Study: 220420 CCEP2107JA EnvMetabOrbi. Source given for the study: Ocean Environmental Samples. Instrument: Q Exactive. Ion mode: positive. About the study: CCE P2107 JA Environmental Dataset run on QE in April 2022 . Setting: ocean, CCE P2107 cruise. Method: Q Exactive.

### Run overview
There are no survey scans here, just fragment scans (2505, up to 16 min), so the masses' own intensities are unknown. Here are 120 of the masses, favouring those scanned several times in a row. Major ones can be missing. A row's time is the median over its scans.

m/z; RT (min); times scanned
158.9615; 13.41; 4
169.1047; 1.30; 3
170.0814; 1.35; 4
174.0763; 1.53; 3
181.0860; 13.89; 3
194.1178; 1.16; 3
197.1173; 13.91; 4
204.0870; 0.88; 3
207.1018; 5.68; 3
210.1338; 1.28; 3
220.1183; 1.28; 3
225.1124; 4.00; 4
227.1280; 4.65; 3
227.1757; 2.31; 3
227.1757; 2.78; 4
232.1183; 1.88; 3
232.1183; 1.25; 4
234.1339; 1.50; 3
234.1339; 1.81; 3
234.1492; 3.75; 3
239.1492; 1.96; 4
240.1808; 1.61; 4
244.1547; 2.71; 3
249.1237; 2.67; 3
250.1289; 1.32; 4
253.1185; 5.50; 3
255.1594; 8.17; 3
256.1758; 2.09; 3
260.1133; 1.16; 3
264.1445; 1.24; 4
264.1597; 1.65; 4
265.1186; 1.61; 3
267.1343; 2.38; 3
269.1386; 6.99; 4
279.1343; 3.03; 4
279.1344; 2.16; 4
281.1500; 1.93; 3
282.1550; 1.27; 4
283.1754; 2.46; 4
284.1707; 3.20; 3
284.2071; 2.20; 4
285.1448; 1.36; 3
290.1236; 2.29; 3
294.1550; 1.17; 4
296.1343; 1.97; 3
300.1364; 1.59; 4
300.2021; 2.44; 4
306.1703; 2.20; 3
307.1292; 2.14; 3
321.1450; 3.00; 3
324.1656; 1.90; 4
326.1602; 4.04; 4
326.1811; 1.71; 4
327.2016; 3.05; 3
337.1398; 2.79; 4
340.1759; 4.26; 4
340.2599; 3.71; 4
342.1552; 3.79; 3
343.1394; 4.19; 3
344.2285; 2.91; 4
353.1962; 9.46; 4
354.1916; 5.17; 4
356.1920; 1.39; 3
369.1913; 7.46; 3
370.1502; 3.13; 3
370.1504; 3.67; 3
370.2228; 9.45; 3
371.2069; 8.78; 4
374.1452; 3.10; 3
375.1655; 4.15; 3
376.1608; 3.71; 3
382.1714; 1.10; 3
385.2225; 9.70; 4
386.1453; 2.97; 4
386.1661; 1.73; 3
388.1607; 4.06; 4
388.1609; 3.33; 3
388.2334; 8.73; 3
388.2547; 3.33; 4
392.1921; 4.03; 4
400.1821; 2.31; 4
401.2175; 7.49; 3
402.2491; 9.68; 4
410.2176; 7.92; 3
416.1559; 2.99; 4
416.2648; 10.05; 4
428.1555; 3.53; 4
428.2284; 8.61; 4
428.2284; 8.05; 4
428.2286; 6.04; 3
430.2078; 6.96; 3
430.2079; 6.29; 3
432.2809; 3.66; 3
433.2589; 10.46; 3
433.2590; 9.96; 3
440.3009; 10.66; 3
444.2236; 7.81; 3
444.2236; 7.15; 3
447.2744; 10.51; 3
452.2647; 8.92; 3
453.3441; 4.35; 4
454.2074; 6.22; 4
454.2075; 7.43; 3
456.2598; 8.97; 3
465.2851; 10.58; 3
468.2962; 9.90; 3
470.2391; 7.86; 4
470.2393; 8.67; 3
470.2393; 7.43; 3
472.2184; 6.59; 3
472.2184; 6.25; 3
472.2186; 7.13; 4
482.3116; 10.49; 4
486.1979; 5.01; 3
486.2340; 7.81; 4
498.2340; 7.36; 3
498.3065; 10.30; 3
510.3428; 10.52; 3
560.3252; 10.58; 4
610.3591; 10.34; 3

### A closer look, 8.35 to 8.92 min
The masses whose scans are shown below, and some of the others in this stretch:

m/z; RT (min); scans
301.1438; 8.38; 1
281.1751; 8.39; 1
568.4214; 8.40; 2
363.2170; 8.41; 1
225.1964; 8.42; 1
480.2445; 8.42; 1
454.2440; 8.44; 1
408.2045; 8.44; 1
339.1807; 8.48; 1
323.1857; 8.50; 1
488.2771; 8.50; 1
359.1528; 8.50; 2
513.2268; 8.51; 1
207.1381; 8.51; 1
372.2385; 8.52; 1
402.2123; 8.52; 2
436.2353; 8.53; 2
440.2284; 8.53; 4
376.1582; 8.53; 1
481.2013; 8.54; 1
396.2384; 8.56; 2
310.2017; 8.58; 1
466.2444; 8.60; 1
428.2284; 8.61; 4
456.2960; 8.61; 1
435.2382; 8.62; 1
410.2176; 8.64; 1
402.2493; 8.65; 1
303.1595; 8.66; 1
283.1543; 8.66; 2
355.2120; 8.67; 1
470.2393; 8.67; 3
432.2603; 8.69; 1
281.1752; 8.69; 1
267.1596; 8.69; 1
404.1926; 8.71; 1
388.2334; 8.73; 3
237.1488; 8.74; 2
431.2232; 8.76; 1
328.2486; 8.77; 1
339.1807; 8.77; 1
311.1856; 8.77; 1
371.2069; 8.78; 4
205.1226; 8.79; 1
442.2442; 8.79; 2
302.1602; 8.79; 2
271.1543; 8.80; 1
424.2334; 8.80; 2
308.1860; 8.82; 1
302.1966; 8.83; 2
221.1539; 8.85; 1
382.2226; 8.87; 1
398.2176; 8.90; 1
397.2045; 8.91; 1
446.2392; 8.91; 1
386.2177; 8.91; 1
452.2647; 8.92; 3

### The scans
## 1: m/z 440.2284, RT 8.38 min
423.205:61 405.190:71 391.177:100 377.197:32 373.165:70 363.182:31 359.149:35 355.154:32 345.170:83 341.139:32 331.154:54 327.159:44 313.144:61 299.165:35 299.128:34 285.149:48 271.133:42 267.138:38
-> Likely formula C22H30O8 ([M+NH4]+, ion C22H34NO8+).
Assigned peaks: 377.197: C21H29O6+; 373.165: C21H25O6+; 363.182: C20H27O6+; 359.149: C20H23O6+; 355.154: C21H23O5+; 345.170: C20H25O5+; 341.139: C20H21O5+; 331.154: C19H23O5+; 327.159: C20H23O4+; 313.144: C19H21O4+; 299.165: C19H23O3+

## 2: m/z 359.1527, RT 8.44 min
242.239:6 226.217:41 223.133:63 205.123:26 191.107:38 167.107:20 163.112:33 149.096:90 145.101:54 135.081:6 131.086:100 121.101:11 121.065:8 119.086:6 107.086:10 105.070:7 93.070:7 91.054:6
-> Likely formula C17H26O6S ([M+H]+, ion C17H27O6S+).
Assigned peaks: 223.133: C13H19O3+; 205.123: C13H17O2+; 191.107: C12H15O2+; 167.107: C10H15O2+; 163.112: C11H15O+; 149.096: C10H13O+; 145.101: C11H13+; 135.081: C9H11O+; 131.086: C10H11+; 121.101: C9H13+; 121.065: C8H9O+; 119.086: C9H11+; 107.086: C8H11+; 105.070: C8H9+; 93.070: C7H9+; 91.054: C7H7+

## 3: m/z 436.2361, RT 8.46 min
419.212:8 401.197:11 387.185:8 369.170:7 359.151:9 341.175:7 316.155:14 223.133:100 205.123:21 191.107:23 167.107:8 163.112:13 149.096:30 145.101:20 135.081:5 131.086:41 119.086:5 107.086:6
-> By mass alone: 167.107 C10H15O2+, 163.112 C11H15O+, 149.096 C10H13O+, 145.101 C11H13+, 135.081 C9H11O+, 131.086 C10H11+, 119.086 C9H11+, 107.086 C8H11+. Candidate ion formulas, none certain: C23H35ClN3O3+, score 0.11. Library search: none.

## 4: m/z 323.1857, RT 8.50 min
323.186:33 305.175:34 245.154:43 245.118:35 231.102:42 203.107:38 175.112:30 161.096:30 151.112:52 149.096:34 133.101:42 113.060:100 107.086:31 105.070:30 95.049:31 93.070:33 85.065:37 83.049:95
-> Composition C18H27O5+; not identified further.
Assigned peaks: 323.186: precursor; 305.175: C18H25O4+; 245.154: C16H21O2+; 245.118: C15H17O3+; 203.107: C13H15O2+; 175.112: C12H15O+; 161.096: C11H13O+; 151.112: C10H15O+; 149.096: C10H13O+; 133.101: C10H13+; 113.060: C6H9O2+; 107.086: C8H11+; 105.070: C8H9+; 95.049: C6H7O+; 93.070: C7H9+; 85.065: C5H9O+; 83.049: C5H7O+

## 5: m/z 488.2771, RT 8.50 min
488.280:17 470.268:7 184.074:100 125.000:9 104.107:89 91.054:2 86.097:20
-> Fragments are those of a lysophosphatidylcholine. Mass fits LPC 16:4, C24H42NO7P, as [M+H]+. Double-bond position and branching are not determined.
Assigned peaks: 488.280: precursor; 470.268: C24H41NO6P+; 184.074: C5H15NO4P+; 125.000: C2H6O4P+; 104.107: C5H14NO+; 86.097: C5H12N+

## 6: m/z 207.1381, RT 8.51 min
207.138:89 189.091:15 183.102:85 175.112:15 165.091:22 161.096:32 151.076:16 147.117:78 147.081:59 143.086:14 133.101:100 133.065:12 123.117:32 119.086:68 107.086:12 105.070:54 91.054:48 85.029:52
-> Composition C13H19O2+; not identified further.
Assigned peaks: 207.138: precursor; 175.112: C12H15O+; 165.091: C10H13O2+; 161.096: C11H13O+; 151.076: C9H11O2+; 147.117: C11H15+; 147.081: C10H11O+; 143.086: C11H11+; 133.101: C10H13+; 133.065: C9H9O+; 123.117: C9H15+; 119.086: C9H11+; 107.086: C8H11+; 105.070: C8H9+; 91.054: C7H7+; 85.029: C4H5O2+

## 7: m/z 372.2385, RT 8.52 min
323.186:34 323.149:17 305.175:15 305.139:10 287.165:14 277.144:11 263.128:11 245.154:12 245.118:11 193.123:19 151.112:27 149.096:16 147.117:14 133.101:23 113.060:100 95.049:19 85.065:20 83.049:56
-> Likely formula C19H30O6 ([M+NH4]+, ion C19H34NO6+).
Assigned peaks: 323.186: C18H27O5+; 305.175: C18H25O4+; 287.165: C18H23O3+; 277.144: C16H21O4+; 245.154: C16H21O2+; 193.123: C12H17O2+; 151.112: C10H15O+; 149.096: C10H13O+; 147.117: C11H15+; 133.101: C10H13+; 113.060: C6H9O2+; 95.049: C6H7O+; 85.065: C5H9O+; 83.049: C5H7O+

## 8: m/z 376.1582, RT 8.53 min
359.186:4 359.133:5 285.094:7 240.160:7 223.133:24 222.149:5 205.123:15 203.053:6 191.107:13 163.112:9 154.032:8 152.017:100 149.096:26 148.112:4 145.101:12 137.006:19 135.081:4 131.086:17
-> Best formula C20H25NO4S as [M+H]+; not identified further.
Assigned peaks: 285.094: C17H17O2S+; 240.160: C13H22NO3+; 223.133: C13H19O3+; 222.149: C13H20NO2+; 205.123: C13H17O2+; 203.053: C12H11OS+; 191.107: C12H15O2+; 163.112: C11H15O+; 154.032: C7H8NOS+; 152.017: C7H6NOS+; 149.096: C10H13O+; 145.101: C11H13+; 137.006: C7H5OS+; 131.086: C10H11+

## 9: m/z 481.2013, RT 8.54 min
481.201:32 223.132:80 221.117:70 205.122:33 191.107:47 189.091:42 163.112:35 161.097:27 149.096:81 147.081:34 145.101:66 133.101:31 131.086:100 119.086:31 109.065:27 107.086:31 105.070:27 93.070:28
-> By mass alone: 163.112 C11H15O+, 149.096 C10H13O+, 145.101 C11H13+, 133.101 C10H13+, 131.086 C10H11+, 119.086 C9H11+, 109.065 C7H9O+, 107.086 C8H11+, 105.070 C8H9+, 93.070 C7H9+. No formula scored well. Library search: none.

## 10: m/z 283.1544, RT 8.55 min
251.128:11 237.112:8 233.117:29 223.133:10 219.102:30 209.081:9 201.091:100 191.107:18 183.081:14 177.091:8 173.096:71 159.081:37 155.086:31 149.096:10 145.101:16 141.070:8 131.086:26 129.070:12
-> Likely formula C15H22O5 ([M+H]+, ion C15H23O5+).
Assigned peaks: 251.128: C14H19O4+; 237.112: C13H17O4+; 233.117: C14H17O3+; 223.133: C13H19O3+; 219.102: C13H15O3+; 209.081: C11H13O4+; 201.091: C13H13O2+; 191.107: C12H15O2+; 183.081: C13H11O+; 177.091: C11H13O2+; 173.096: C12H13O+; 155.086: C12H11+; 149.096: C10H13O+; 145.101: C11H13+; 141.070: C11H9+; 131.086: C10H11+; 129.070: C10H9+

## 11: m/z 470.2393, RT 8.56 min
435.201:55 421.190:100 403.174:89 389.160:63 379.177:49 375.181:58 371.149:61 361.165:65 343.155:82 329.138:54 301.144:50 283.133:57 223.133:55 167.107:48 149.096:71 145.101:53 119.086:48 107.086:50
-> Likely formula C23H32O9 ([M+NH4]+, ion C23H36NO9+).
Assigned peaks: 389.160: C21H25O7+; 379.177: C20H27O7+; 375.181: C21H27O6+; 371.149: C21H23O6+; 361.165: C20H25O6+; 343.155: C20H23O5+; 223.133: C13H19O3+; 167.107: C10H15O2+; 149.096: C10H13O+; 145.101: C11H13+; 119.086: C9H11+; 107.086: C8H11+

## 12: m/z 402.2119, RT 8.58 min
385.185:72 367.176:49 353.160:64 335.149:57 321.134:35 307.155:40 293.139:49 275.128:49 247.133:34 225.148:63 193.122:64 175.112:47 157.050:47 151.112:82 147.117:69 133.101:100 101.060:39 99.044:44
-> Likely formula C19H28O8 ([M+NH4]+, ion C19H32NO8+).
Assigned peaks: 367.176: C19H27O7+; 353.160: C18H25O7+; 335.149: C18H23O6+; 321.134: C17H21O6+; 307.155: C17H23O5+; 293.139: C16H21O5+; 275.128: C16H19O4+; 225.148: C13H21O3+; 193.122: C12H17O2+; 175.112: C12H15O+; 157.050: C7H9O4+; 151.112: C10H15O+; 147.117: C11H15+; 133.101: C10H13+; 101.060: C5H9O2+; 99.044: C5H7O2+

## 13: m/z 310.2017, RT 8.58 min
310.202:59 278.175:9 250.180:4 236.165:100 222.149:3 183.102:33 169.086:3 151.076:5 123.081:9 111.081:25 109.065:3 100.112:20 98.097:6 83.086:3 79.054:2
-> Composition C17H28NO4+; not identified further.
Assigned peaks: 310.202: precursor; 278.175: C16H24NO3+; 236.165: C14H22NO2+; 183.102: C10H15O3+; 151.076: C9H11O2+; 123.081: C8H11O+; 111.081: C7H11O+; 100.112: C6H14N+; 98.097: C6H12N+

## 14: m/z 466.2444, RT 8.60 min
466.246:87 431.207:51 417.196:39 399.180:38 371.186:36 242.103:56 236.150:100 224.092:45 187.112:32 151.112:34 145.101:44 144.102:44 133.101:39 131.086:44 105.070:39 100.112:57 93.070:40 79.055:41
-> Composition C24H36NO8+; not identified further.
Assigned peaks: 466.246: precursor; 431.207: C24H31O7+; 399.180: C23H27O6+; 371.186: C22H27O5+; 242.103: C11H16NO5+; 236.150: C10H22NO5+; 224.092: C11H14NO4+; 187.112: C13H15O+; 151.112: C10H15O+; 145.101: C11H13+; 133.101: C10H13+; 131.086: C10H11+; 105.070: C8H9+; 93.070: C7H9+; 79.055: C6H7+

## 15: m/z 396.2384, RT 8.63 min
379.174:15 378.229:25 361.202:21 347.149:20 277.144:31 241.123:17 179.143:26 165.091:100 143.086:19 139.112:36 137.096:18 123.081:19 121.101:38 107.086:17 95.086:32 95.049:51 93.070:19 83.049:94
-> Composition C21H34NO6+; not identified further.
Assigned peaks: 361.202: C21H29O5+; 277.144: C16H21O4+; 179.143: C12H19O+; 165.091: C10H13O2+; 143.086: C11H11+; 139.112: C9H15O+; 137.096: C9H13O+; 123.081: C8H11O+; 121.101: C9H13+; 107.086: C8H11+; 95.086: C7H11+; 95.049: C6H7O+; 93.070: C7H9+; 83.049: C5H7O+

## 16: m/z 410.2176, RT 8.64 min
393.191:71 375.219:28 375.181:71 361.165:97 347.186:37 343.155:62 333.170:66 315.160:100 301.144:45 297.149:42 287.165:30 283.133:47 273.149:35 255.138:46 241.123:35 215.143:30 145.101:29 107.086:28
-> Likely formula C21H28O7 ([M+NH4]+, ion C21H32NO7+).
Assigned peaks: 393.191: C21H29O7+; 375.181: C21H27O6+; 361.165: C20H25O6+; 347.186: C20H27O5+; 343.155: C20H23O5+; 333.170: C19H25O5+; 315.160: C19H23O4+; 301.144: C18H21O4+; 297.149: C19H21O3+; 287.165: C18H23O3+; 283.133: C18H19O3+; 273.149: C17H21O3+; 215.143: C15H19O+; 145.101: C11H13+; 107.086: C8H11+

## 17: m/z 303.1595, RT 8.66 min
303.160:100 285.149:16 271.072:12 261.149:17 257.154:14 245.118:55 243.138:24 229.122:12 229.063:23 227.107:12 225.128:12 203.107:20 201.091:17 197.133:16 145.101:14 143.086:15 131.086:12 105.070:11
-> Composition C18H23O4+; not identified further.
Assigned peaks: 303.160: precursor; 285.149: C18H21O3+; 261.149: C16H21O3+; 257.154: C17H21O2+; 245.118: C15H17O3+; 243.138: C16H19O2+; 229.122: C15H17O2+; 227.107: C15H15O2+; 225.128: C16H17O+; 203.107: C13H15O2+; 201.091: C13H13O2+; 197.133: C15H17+; 145.101: C11H13+; 143.086: C11H11+; 131.086: C10H11+; 105.070: C8H9+

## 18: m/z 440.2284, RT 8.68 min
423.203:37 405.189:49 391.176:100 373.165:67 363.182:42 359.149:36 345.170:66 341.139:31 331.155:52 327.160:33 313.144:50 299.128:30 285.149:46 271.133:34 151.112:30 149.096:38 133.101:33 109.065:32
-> Composition C22H34NO8+; not identified further.
Assigned peaks: 423.203: C22H31O8+; 391.176: C21H27O7+; 373.165: C21H25O6+; 363.182: C20H27O6+; 359.149: C20H23O6+; 345.170: C20H25O5+; 341.139: C20H21O5+; 331.155: C19H23O5+; 327.160: C20H23O4+; 313.144: C19H21O4+; 151.112: C10H15O+; 149.096: C10H13O+; 133.101: C10H13+; 109.065: C7H9O+

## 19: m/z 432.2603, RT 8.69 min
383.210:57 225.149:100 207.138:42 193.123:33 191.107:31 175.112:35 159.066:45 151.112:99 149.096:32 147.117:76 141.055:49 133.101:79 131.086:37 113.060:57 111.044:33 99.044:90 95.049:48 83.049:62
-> By mass alone: 159.066 C7H11O4+, 151.112 C10H15O+, 149.096 C10H13O+, 147.117 C11H15+, 141.055 C7H9O3+, 133.101 C10H13+, 131.086 C10H11+, 113.060 C6H9O2+, 111.044 C6H7O2+, 99.044 C5H7O2+, 95.049 C6H7O+, 83.049 C5H7O+. Candidate ion formulas, none certain: C21H38NO8+, score 0.45. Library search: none.

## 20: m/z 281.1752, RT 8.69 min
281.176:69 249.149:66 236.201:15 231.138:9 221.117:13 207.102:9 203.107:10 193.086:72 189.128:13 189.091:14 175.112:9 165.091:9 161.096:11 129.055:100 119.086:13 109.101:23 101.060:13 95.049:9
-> Composition C16H25O4+; not identified further.
Assigned peaks: 281.176: precursor; 249.149: C15H21O3+; 231.138: C15H19O2+; 221.117: C13H17O3+; 207.102: C12H15O3+; 203.107: C13H15O2+; 193.086: C11H13O3+; 189.128: C13H17O+; 175.112: C12H15O+; 165.091: C10H13O2+; 161.096: C11H13O+; 129.055: C6H9O3+; 119.086: C9H11+; 109.101: C8H13+; 101.060: C5H9O2+; 95.049: C6H7O+

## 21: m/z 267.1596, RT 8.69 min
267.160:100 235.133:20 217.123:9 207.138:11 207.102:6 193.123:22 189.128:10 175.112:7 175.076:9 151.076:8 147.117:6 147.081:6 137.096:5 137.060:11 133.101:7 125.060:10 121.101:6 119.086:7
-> Composition C15H23O4+; not identified further.
Assigned peaks: 267.160: precursor; 235.133: C14H19O3+; 217.123: C14H17O2+; 207.138: C13H19O2+; 207.102: C12H15O3+; 193.123: C12H17O2+; 189.128: C13H17O+; 175.112: C12H15O+; 151.076: C9H11O2+; 147.117: C11H15+; 147.081: C10H11O+; 137.096: C9H13O+; 137.060: C8H9O2+; 133.101: C10H13+; 125.060: C7H9O2+; 121.101: C9H13+; 119.086: C9H11+

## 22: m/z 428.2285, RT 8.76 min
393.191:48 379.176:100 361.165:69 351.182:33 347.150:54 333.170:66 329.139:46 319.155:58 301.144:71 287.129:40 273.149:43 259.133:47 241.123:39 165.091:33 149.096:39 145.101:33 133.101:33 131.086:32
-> Likely formula C21H30O8 ([M+NH4]+, ion C21H34NO8+).
Assigned peaks: 393.191: C21H29O7+; 379.176: C20H27O7+; 361.165: C20H25O6+; 347.150: C19H23O6+; 333.170: C19H25O5+; 329.139: C19H21O5+; 319.155: C18H23O5+; 301.144: C18H21O4+; 165.091: C10H13O2+; 149.096: C10H13O+; 145.101: C11H13+; 133.101: C10H13+; 131.086: C10H11+

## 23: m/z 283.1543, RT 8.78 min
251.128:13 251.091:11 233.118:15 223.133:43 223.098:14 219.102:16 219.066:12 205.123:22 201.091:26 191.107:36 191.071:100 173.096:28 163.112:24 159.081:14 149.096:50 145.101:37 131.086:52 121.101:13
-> Likely formula C15H22O5 ([M+H]+, ion C15H23O5+).
Assigned peaks: 251.128: C14H19O4+; 233.118: C14H17O3+; 223.133: C13H19O3+; 223.098: C12H15O4+; 219.102: C13H15O3+; 205.123: C13H17O2+; 201.091: C13H13O2+; 191.107: C12H15O2+; 173.096: C12H13O+; 163.112: C11H15O+; 149.096: C10H13O+; 145.101: C11H13+; 131.086: C10H11+; 121.101: C9H13+

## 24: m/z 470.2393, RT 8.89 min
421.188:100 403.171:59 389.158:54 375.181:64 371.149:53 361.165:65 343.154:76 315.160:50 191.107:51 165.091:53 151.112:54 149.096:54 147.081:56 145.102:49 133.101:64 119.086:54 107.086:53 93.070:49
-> Best ion formula, uncertain: C23H36NO9+.
Assigned peaks: 375.181: C21H27O6+; 371.149: C21H23O6+; 361.165: C20H25O6+; 343.154: C20H23O5+; 191.107: C12H15O2+; 165.091: C10H13O2+; 151.112: C10H15O+; 149.096: C10H13O+; 147.081: C10H11O+; 145.102: C11H13+; 133.101: C10H13+; 119.086: C9H11+; 107.086: C8H11+; 93.070: C7H9+

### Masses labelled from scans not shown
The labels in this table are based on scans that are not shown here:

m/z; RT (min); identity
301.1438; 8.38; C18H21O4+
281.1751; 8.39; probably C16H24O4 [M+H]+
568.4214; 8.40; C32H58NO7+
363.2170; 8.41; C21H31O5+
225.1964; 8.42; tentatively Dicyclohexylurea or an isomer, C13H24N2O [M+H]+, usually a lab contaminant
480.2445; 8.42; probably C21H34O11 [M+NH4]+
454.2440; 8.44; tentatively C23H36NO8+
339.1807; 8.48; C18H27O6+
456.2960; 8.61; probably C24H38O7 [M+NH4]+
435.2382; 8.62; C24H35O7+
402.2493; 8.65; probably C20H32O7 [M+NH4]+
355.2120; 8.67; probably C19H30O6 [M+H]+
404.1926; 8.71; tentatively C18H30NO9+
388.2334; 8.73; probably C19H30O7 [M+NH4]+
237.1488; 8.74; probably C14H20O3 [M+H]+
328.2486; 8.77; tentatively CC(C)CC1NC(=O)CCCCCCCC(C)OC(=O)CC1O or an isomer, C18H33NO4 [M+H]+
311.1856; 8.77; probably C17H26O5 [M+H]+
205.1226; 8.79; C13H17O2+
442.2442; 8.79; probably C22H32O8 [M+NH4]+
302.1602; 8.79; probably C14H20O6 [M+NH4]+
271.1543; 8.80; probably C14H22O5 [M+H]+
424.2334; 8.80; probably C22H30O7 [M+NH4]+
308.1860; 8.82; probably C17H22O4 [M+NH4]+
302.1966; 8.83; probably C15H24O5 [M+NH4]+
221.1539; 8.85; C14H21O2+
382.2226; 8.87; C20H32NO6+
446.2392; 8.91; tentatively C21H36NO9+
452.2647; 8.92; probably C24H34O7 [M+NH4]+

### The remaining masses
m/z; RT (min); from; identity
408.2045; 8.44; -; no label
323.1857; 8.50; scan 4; C18H27O5+
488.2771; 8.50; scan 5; LPC 16:4, C24H42NO7P [M+H]+
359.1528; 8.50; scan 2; probably C17H26O6S [M+H]+
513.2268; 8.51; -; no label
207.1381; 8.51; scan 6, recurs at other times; C13H19O2+ (perhaps background, or a peak's tail)
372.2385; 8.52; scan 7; probably C19H30O6 [M+NH4]+
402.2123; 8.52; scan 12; probably C19H28O8 [M+NH4]+
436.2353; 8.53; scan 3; no label
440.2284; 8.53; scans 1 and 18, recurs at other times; probably C22H30O8 [M+NH4]+ (perhaps background, or a peak's tail)
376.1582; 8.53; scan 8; probably C20H25NO4S [M+H]+
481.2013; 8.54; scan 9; no label
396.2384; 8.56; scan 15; C21H34NO6+
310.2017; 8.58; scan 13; C17H28NO4+
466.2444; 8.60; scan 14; C24H36NO8+
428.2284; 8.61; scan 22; probably C21H30O8 [M+NH4]+
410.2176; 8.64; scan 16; probably C21H28O7 [M+NH4]+
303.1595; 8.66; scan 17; C18H23O4+
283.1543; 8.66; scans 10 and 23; probably C15H22O5 [M+H]+
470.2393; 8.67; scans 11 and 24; probably C23H32O9 [M+NH4]+
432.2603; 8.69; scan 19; no label
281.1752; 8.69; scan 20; C16H25O4+
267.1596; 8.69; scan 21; C15H23O4+
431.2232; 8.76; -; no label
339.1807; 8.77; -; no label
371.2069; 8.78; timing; probably [M+H]+ of the molecule that gives 388.2334 (C19H30O7)
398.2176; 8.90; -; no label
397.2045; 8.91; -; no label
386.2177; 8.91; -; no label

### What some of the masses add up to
- At 8.73 min, 2 masses probably come from one molecule, C19H30O7: 388.2334 [M+NH4]+ and 371.2069 [M+H]+.